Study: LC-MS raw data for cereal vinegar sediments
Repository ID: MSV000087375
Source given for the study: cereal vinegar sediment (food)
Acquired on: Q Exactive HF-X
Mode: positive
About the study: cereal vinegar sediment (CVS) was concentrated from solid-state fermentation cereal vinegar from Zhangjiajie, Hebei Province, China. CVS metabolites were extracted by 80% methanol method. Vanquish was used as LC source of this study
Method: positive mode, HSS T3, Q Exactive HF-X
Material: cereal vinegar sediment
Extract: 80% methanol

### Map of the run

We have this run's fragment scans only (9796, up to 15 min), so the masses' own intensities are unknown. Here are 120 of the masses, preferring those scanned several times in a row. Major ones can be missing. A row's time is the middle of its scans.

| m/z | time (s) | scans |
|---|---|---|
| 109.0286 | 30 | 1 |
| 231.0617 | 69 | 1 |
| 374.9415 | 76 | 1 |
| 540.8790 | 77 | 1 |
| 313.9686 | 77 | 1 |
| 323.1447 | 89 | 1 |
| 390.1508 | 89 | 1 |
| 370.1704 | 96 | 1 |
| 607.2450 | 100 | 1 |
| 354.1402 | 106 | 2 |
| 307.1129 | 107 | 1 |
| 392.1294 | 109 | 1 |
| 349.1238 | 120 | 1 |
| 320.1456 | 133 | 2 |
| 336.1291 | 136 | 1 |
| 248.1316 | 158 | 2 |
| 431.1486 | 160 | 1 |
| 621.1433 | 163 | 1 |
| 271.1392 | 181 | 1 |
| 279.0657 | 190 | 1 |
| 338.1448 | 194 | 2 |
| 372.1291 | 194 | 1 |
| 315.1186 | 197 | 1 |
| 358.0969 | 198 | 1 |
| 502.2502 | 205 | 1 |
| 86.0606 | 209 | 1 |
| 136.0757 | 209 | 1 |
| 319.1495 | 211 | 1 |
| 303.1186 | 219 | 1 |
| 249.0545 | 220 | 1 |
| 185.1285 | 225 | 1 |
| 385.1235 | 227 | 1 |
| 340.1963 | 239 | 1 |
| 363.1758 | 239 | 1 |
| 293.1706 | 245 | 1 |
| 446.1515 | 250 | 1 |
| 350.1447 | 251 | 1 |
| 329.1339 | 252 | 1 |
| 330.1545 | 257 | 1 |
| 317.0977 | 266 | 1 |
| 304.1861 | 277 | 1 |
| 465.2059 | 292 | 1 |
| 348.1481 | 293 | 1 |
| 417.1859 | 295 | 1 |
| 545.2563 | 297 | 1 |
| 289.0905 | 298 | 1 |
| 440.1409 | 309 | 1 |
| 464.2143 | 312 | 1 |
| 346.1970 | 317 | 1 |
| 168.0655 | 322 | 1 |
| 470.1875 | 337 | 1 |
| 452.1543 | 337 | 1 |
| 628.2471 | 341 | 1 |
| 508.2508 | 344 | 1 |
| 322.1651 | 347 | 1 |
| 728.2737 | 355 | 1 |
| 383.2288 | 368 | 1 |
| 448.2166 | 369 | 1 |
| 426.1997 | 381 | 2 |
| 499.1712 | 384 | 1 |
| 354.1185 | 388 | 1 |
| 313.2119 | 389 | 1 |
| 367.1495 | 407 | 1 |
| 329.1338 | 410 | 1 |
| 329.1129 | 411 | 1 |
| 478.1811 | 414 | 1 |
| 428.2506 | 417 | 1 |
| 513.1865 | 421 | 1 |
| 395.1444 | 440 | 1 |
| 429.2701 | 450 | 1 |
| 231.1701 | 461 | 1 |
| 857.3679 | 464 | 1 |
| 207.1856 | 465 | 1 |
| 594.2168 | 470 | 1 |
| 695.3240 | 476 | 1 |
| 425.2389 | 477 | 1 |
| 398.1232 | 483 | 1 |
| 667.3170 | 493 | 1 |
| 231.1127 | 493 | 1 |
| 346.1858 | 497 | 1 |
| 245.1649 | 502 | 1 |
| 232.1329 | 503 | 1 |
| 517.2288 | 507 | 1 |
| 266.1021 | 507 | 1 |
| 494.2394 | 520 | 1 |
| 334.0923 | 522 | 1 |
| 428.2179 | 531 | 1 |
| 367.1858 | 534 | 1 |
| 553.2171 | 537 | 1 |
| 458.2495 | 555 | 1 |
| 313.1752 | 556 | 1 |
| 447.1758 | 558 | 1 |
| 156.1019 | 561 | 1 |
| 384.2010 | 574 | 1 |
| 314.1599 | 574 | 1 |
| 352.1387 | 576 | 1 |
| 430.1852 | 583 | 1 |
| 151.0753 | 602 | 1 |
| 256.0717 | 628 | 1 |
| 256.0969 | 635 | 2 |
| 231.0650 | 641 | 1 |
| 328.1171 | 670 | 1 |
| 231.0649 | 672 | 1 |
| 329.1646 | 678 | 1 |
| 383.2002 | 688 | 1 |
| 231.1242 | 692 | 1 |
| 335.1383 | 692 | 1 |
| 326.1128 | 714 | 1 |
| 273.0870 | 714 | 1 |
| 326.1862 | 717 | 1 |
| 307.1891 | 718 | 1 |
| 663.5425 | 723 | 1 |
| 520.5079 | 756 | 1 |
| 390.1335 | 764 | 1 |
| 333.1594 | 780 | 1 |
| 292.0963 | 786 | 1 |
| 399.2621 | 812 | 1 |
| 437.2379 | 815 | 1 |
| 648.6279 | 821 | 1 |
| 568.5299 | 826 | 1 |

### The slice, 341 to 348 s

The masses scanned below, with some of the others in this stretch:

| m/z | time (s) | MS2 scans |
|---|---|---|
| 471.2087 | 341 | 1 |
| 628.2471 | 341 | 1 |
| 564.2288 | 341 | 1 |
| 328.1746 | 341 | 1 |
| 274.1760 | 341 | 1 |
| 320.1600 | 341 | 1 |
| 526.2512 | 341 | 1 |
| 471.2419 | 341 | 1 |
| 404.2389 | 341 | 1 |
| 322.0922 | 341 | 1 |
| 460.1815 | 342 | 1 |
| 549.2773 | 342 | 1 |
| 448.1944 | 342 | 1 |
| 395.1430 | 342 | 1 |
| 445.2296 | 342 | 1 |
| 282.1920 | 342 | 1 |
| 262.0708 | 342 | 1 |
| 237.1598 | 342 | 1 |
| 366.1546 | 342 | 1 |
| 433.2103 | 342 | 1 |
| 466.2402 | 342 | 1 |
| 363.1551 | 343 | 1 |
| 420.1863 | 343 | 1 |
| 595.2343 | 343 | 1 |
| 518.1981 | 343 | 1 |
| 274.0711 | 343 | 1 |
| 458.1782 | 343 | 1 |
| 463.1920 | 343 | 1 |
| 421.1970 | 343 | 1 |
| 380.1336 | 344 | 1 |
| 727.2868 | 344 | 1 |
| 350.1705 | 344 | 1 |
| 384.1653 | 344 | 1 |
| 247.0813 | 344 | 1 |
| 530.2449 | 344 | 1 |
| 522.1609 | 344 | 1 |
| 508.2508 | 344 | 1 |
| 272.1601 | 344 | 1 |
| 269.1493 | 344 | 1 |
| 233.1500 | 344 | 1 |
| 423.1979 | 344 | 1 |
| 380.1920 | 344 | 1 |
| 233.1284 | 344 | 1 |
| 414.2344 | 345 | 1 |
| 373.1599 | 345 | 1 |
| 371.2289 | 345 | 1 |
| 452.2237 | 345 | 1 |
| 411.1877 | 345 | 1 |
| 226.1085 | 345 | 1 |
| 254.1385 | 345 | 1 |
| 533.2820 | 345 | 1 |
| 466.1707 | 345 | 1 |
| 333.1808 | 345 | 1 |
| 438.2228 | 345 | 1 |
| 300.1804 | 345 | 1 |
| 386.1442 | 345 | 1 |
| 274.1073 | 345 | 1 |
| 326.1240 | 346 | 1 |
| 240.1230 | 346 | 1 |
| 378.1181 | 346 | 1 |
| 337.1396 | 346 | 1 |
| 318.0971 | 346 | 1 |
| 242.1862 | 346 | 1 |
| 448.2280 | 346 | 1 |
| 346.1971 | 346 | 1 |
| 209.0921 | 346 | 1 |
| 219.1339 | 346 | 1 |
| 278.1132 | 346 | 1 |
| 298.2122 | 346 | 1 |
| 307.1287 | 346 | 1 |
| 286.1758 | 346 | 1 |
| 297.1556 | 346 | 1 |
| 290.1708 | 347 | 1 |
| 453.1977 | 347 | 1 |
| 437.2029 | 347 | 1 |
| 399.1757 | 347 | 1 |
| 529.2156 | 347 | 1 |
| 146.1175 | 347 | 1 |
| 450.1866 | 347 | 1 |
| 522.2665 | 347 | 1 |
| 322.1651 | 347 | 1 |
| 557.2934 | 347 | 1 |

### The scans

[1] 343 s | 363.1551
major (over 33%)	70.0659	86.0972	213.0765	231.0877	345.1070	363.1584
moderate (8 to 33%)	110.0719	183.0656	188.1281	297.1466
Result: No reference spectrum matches. No formula scored well. Low-mass fragments fit 110.0719 C5H8N3+, 86.0972 C5H12N+, 70.0659 C4H8N+.

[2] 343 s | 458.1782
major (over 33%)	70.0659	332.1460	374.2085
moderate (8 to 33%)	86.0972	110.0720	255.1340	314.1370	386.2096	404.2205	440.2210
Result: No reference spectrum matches. No formula scored well. Low-mass fragments fit 110.0720 C5H8N3+, 86.0972 C5H12N+, 70.0659 C4H8N+.

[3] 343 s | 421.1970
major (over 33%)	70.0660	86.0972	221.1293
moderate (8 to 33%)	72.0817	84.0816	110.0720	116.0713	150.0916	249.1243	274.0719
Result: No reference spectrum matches. Formula candidates: C21H29N2O7+ 0.48. Low-mass fragments fit 116.0713 C5H10NO2+, 110.0720 C5H8N3+, 86.0972 C5H12N+, 84.0816 C5H10N+, 72.0817 C4H10N+, 70.0660 C4H8N+.

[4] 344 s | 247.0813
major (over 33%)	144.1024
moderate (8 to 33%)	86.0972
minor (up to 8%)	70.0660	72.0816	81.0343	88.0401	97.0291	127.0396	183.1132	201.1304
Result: Ion formula probably C10H15O7+. This spectrum alone may not be enough to confirm it. Some main peaks are unassigned, so the spectrum may be mixed.

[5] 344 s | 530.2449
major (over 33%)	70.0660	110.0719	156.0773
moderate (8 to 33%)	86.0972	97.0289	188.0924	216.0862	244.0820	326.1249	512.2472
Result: Ion formula probably C22H36N5O10+. This spectrum alone may not be enough to confirm it.
Fragment ions:
326.1249 C15H20NO7+
244.0820 C10H14NO6+
216.0862 C7H12N4O4+•
188.0924 C8H14NO4+
156.0773 C6H10N3O2+
110.0719 C5H8N3+
97.0289 C5H5O2+
86.0972 C5H12N+
70.0660 C4H8N+

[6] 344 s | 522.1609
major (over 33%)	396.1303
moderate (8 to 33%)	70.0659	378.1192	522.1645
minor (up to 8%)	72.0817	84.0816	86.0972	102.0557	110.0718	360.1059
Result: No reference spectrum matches. No formula scored well. Low-mass fragments fit 110.0718 C5H8N3+, 86.0972 C5H12N+, 70.0659 C4H8N+.

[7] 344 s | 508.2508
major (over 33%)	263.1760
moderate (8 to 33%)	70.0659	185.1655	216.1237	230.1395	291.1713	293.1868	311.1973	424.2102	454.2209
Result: Likely formula C21H37N3O11 ([M+H]+, ion C21H38N3O11+).
Fragment ions:
454.2209 C21H32N3O8+ (3 H2O lost)
424.2102 C20H30N3O7+
311.1973 C16H27N2O4+
293.1868 C16H25N2O3+
263.1760 C15H23N2O2+
230.1395 C11H20NO4+
216.1237 C10H18NO4+
185.1655 C10H21N2O+
70.0659 C4H8N+

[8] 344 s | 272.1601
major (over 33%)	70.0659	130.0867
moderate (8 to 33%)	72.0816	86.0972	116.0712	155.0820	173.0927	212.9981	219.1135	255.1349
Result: Likely formula C12H21N3O4 ([M+H]+, ion C12H22N3O4+).
Fragment ions:
255.1349 C12H19N2O4+ (NH3 lost)
219.1135 C12H15N2O2+ (2 H2O + NH3 lost)
173.0927 C7H13N2O3+ (C5H9NO lost)
155.0820 C7H11N2O2+
130.0867 C6H12NO2+
116.0712 C5H10NO2+
86.0972 C5H12N+
72.0816 C4H10N+
70.0659 C4H8N+

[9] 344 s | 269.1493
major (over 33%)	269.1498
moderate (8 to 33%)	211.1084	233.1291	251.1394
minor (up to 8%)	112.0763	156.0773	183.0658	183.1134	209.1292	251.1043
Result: The ion is C13H21N2O4+.
Fragment ions:
269.1498 precursor
251.1394 C13H19N2O3+ (H2O lost)
233.1291 C13H17N2O2+ (2 H2O lost)
211.1084 C10H15N2O3+ (C3H6O lost)
209.1292 C11H17N2O2+ (C2H4O2 lost)
183.1134 C9H15N2O2+ (C4H6O2 lost)
183.0658 C9H11O4+ (C4H10N2 lost)
112.0763 C6H10NO+

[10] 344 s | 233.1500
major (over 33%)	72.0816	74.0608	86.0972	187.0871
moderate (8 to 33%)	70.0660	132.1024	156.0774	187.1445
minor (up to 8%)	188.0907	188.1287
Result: Likely formula C10H20N2O4 ([M+H]+, ion C10H21N2O4+). Likely class: Carboxylic acids and derivatives.
Candidates for C10H20N2O4 [M+H]+, with the chance of each:
Thr-Ile, CCC(C)C(NC(=O)C(N)C(C)O)C(=O)O 0.07
Threonylleucine, CC(C)CC(NC(=O)C(N)C(C)O)C(=O)O 0.03
not listed 0.90
Fragment ions:
188.1287 C9H18NO3+ (CH3NO lost)
187.1445 C9H19N2O2+ (CH2O2 lost)
132.1024 C6H14NO2+
86.0972 C5H12N+
74.0608 C3H8NO+
72.0816 C4H10N+
70.0660 C4H8N+

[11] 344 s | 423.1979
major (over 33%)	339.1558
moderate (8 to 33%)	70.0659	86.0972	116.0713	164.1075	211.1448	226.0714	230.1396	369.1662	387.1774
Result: Likely formula C17H30N2O10 ([M+H]+, ion C17H31N2O10+). Likely class: Carboxylic acids and derivatives.
Candidates for C17H30N2O10 [M+H]+, with the chance of each:
CC(C)CC(NCC(=O)C(O)C(O)C(O)CO)C(=O)NC(CCC(=O)O)C(=O)O (in silico) 0.14
N-Fructosyl isoleucylglutamate, CCC(C)C(NCC1(O)OCC(O)C(O)C1O)C(=O)NC(CCC(=O)O)C(=O)O 0.05
CCC(C)C(NCC(=O)C(O)C(O)C(O)CO)C(=O)NC(CCC(=O)O)C(=O)O (in silico) 0.03
not listed 0.78
Fragment ions:
387.1774 C17H27N2O8+ (2 H2O lost)
369.1662 C17H25N2O7+ (3 H2O lost)
339.1558 C16H23N2O6+
230.1396 C11H20NO4+
226.0714 C10H12NO5+
211.1448 C11H19N2O2+
164.1075 C10H14NO+
116.0713 C5H10NO2+
86.0972 C5H12N+
70.0659 C4H8N+

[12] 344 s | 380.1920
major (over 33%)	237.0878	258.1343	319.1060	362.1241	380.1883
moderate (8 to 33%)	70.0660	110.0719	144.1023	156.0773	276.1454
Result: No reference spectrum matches. No formula scored well. Low-mass fragments fit 156.0773 C6H10N3O2+, 144.1023 C7H14NO2+, 110.0719 C5H8N3+, 70.0660 C4H8N+.

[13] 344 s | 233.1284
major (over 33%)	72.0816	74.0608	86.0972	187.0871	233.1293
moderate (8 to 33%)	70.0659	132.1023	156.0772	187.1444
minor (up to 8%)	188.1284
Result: Ion formula probably C13H17N2O2+.
Fragment ions:
233.1293 precursor
187.0871 C11H11N2O+ (C2H6O lost)
86.0972 C5H12N+
74.0608 C3H8NO+
72.0816 C4H10N+
70.0659 C4H8N+

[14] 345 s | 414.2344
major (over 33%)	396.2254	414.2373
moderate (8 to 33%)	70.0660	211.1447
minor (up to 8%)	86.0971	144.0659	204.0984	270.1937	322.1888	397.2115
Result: Ion formula probably C18H32N5O6+.
Fragment ions:
414.2373 precursor
397.2115 C18H29N4O6+ (NH3 lost)
396.2254 C18H30N5O5+ (H2O lost)
322.1888 C15H24N5O3+ (C3H8O3 lost)
270.1937 C12H24N5O2+
211.1447 C11H19N2O2+
204.0984 C7H14N3O4+
144.0659 C6H10NO3+
86.0971 C5H12N+
70.0660 C4H8N+

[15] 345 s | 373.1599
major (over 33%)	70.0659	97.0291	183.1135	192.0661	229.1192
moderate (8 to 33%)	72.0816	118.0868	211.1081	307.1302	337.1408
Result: Ion formula probably C16H25N2O8+.
Fragment ions:
337.1408 C16H21N2O6+ (2 H2O lost)
307.1302 C15H19N2O5+
229.1192 C10H17N2O4+
211.1081 C10H15N2O3+
192.0661 C10H10NO3+
183.1135 C9H15N2O2+
118.0868 C5H12NO2+
97.0291 C5H5O2+
72.0816 C4H10N+
70.0659 C4H8N+

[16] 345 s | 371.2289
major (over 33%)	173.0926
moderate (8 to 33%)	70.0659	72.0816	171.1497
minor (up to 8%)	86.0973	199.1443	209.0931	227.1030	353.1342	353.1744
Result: Likely formula C17H30N4O5 ([M+H]+, ion C17H31N4O5+).
Fragment ions:
173.0926 C7H13N2O3+
171.1497 C9H19N2O+
72.0816 C4H10N+
70.0659 C4H8N+

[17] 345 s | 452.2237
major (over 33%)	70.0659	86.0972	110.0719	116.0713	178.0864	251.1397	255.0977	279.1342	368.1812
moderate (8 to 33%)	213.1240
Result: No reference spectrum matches. No formula scored well. Low-mass fragments fit 116.0713 C5H10NO2+, 110.0719 C5H8N3+, 86.0972 C5H12N+, 70.0659 C4H8N+.

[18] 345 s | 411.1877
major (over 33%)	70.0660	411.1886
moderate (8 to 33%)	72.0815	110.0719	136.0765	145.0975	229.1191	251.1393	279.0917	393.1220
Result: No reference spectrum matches. Formula candidates: C18H27N4O7+ 0.10. Low-mass fragments fit 145.0975 C6H13N2O2+, 136.0765 C8H10NO+, 110.0719 C5H8N3+, 72.0815 C4H10N+, 70.0660 C4H8N+.

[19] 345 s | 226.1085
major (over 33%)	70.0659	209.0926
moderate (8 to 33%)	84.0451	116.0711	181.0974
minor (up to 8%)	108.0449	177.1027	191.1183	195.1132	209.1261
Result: The ion is C11H16NO4+. Likely class: Carboxylic acids and derivatives.
Fragment ions:
116.0711 C5H10NO2+
84.0451 C4H6NO+
70.0659 C4H8N+

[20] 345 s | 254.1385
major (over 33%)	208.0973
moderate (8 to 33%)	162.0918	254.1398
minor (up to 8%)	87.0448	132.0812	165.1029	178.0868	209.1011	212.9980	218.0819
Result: Likely formula C13H19NO4 ([M+H]+, ion C13H20NO4+).
Fragment ions:
254.1398 precursor
208.0973 C11H14NO3+ (C2H6O lost)
178.0868 C10H12NO2+ (C3H8O2 lost)
162.0918 C10H12NO+ (C3H8O3 lost)
132.0812 C9H10N+
87.0448 C4H7O2+

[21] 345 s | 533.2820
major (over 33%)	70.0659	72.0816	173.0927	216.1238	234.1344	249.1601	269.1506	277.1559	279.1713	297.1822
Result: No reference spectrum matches. Formula candidates: C23H41N4O10+ 0.08. Low-mass fragments fit 173.0927 C7H13N2O3+, 72.0816 C4H10N+, 70.0659 C4H8N+.

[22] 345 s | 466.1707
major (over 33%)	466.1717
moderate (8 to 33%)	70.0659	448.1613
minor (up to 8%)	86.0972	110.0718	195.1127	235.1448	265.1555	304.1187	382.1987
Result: Ion formula probably C22H28NO10+.
Fragment ions:
466.1717 precursor
448.1613 C22H26NO9+ (H2O lost)
304.1187 C16H18NO5+
86.0972 C5H12N+
70.0659 C4H8N+

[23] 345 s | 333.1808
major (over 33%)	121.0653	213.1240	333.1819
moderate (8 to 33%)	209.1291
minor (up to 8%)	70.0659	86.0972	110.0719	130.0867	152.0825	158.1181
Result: Ion formula probably C18H25N2O4+.
Fragment ions:
333.1819 precursor
213.1240 C10H17N2O3+
209.1291 C11H17N2O2+
158.1181 C8H16NO2+
130.0867 C6H12NO2+
121.0653 C8H9O+
86.0972 C5H12N+
70.0659 C4H8N+

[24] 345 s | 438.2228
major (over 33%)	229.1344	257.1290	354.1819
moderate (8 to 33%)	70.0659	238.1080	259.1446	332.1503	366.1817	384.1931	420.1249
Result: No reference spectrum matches. Formula candidates: C21H32N3O7+ 0.38. Mass differences fit 3 H2O to 384.1931. Low-mass fragments fit 70.0659 C4H8N+.

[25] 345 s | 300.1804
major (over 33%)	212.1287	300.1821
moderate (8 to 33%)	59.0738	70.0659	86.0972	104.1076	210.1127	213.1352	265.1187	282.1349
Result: Ion formula probably C15H26NO5+.
Fragment ions:
300.1821 precursor
212.1287 C11H18NO3+ (C4H8O2 lost)
210.1127 C11H16NO3+ (C4H10O2 lost)
104.1076 C5H14NO+
86.0972 C5H12N+
70.0659 C4H8N+

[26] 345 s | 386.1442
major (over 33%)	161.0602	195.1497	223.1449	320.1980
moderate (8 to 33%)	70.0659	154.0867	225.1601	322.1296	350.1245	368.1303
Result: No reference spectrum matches. No formula scored well. Mass differences fit 2 H2O to 350.1245, CH2O2 + H2O to 322.1296. Low-mass fragments fit 154.0867 C8H12NO2+, 70.0659 C4H8N+.

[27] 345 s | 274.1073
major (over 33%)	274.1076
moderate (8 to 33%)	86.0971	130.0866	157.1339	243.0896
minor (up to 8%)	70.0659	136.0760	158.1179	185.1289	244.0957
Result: Ion formula probably C15H16NO4+. Another ion of the same compound would help confirm this.

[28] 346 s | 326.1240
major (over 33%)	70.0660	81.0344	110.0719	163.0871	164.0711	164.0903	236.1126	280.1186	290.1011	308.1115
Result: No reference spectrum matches. No formula scored well. Mass differences fit C6H10O5 to 164.0711. Low-mass fragments fit 110.0719 C5H8N3+, 81.0344 C5H5O+, 70.0660 C4H8N+.

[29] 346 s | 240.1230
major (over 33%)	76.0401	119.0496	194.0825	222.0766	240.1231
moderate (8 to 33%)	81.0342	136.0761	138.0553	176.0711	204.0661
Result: Likely formula C12H17NO4 ([M+H]+, ion C12H18NO4+). Likely class: Carboxylic acids and derivatives.
Fragment ions:
240.1231 precursor
194.0825 C10H12NO3+ (C2H6O lost)
176.0711 C10H10NO2+
138.0553 C7H8NO2+
136.0761 C8H10NO+
119.0496 C8H7O+
81.0342 C5H5O+
76.0401 C2H6NO2+

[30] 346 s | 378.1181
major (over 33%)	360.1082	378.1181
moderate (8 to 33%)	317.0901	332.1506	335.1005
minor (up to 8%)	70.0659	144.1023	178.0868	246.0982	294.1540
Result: Ion formula probably C18H20NO8+.
Fragment ions:
378.1181 precursor
360.1082 C18H18NO7+ (H2O lost)
335.1005 C16H17NO7+•
317.0901 C16H15NO6+•
246.0982 C10H16NO6+
178.0868 C10H12NO2+
144.1023 C7H14NO2+
70.0659 C4H8N+

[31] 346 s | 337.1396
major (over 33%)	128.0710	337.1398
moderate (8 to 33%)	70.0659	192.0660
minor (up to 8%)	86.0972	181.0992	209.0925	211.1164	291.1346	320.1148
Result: The ion is C16H21N2O6+. Likely class: Carboxylic acids and derivatives.
Fragment ions:
337.1398 precursor
320.1148 C16H18NO6+ (NH3 lost)
291.1346 C15H19N2O4+ (CH2O2 lost)
209.0925 C10H13N2O3+
192.0660 C10H10NO3+
128.0710 C6H10NO2+
86.0972 C5H12N+
70.0659 C4H8N+

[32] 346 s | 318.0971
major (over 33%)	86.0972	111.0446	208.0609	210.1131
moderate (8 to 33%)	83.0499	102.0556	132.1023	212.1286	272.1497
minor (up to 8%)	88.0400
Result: Ion C16H16NO6+; neutral C16H15NO6, RDBE 10; structure open.
Fragment ions:
208.0609 C10H10NO4+
111.0446 C6H7O2+
102.0556 C4H8NO2+
88.0400 C3H6NO2+
83.0499 C5H7O+

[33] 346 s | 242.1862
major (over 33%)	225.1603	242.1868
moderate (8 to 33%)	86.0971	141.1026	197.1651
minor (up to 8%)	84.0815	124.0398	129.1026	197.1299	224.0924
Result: Ion formula probably C12H24N3O2+.
Fragment ions:
242.1868 precursor
225.1603 C12H21N2O2+ (NH3 lost)
197.1651 C11H21N2O+ (CH3NO lost)
197.1299 C10H17N2O2+ (C2H7N lost)
141.1026 C7H13N2O+
129.1026 C6H13N2O+
124.0398 C6H6NO2+
86.0971 C5H12N+
84.0815 C5H10N+

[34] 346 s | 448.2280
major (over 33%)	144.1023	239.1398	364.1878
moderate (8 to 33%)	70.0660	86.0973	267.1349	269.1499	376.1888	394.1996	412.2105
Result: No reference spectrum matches. Formula candidates: C19H34N3O9+ 0.40. Mass differences fit 3 H2O to 394.1996. Low-mass fragments fit 144.1023 C7H14NO2+, 86.0973 C5H12N+, 70.0660 C4H8N+.

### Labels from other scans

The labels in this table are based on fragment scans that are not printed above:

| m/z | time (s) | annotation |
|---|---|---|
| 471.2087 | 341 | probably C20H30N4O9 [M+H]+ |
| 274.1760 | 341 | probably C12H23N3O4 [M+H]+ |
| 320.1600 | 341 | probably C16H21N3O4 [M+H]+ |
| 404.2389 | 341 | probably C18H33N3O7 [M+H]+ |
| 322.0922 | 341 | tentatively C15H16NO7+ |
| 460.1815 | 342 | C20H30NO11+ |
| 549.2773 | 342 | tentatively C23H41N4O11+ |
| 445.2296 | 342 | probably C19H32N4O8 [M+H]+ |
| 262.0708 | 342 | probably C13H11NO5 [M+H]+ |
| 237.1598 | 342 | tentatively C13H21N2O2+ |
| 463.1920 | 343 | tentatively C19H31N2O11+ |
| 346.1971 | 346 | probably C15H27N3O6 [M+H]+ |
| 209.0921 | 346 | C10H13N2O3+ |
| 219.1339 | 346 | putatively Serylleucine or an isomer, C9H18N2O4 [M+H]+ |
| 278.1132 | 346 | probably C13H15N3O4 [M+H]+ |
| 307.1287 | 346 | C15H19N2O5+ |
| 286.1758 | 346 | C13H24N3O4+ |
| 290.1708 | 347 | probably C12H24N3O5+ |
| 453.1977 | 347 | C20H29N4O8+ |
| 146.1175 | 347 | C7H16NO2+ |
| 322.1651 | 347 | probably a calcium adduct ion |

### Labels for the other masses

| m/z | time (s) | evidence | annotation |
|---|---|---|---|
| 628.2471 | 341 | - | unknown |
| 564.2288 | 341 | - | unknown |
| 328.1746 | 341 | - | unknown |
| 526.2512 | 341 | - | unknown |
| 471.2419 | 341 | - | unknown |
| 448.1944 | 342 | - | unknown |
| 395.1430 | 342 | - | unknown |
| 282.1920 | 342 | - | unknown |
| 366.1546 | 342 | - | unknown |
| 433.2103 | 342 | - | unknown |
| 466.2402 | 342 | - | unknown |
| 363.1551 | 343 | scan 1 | unknown |
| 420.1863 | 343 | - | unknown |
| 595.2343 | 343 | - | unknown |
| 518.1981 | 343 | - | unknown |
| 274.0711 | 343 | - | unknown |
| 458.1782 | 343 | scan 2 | unknown |
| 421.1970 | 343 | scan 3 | unknown |
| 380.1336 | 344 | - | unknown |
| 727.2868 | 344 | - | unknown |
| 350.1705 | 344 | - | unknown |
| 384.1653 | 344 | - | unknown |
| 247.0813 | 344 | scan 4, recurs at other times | tentatively C10H15O7+ (the spectrum may be mixed) (perhaps background, or a peak's tail) |
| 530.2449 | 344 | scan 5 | tentatively C22H36N5O10+ |
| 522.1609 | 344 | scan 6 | unknown |
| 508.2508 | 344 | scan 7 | probably C21H37N3O11 [M+H]+ |
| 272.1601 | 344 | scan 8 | probably C12H21N3O4 [M+H]+ |
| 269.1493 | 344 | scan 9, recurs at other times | C13H21N2O4+ (perhaps background, or a peak's tail) |
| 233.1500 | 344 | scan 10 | probably C10H20N2O4 [M+H]+ |
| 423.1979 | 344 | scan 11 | probably C17H30N2O10 [M+H]+ |
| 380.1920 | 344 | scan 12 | unknown |
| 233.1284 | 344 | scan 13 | tentatively C13H17N2O2+ |
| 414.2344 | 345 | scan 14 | tentatively C18H32N5O6+ |
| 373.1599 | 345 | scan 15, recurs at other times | tentatively C16H25N2O8+ (perhaps background, or a peak's tail) |
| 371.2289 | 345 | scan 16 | probably C17H30N4O5 [M+H]+ |
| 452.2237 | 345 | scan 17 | unknown |
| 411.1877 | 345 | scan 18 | unknown |
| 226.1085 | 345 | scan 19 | C11H16NO4+ |
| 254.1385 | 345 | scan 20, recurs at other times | probably C13H19NO4 [M+H]+ (perhaps background, or a peak's tail) |
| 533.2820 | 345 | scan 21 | unknown |
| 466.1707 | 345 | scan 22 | tentatively C22H28NO10+ |
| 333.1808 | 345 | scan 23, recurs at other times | tentatively C18H25N2O4+ (perhaps background, or a peak's tail) |
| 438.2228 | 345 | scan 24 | unknown |
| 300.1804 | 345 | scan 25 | tentatively C15H26NO5+ |
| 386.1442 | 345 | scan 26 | unknown |
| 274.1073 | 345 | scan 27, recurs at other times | tentatively C15H16NO4+ (perhaps background, or a peak's tail) |
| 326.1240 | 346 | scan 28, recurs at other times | unknown (perhaps background, or a peak's tail) |
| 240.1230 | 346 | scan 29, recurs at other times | probably C12H17NO4 [M+H]+ (perhaps background, or a peak's tail) |
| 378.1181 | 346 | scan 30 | tentatively C18H20NO8+ |
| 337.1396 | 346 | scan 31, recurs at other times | C16H21N2O6+ (perhaps background, or a peak's tail) |
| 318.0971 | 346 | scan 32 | C16H16NO6+ |
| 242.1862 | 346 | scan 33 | tentatively C12H24N3O2+ |
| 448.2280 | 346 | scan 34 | unknown |
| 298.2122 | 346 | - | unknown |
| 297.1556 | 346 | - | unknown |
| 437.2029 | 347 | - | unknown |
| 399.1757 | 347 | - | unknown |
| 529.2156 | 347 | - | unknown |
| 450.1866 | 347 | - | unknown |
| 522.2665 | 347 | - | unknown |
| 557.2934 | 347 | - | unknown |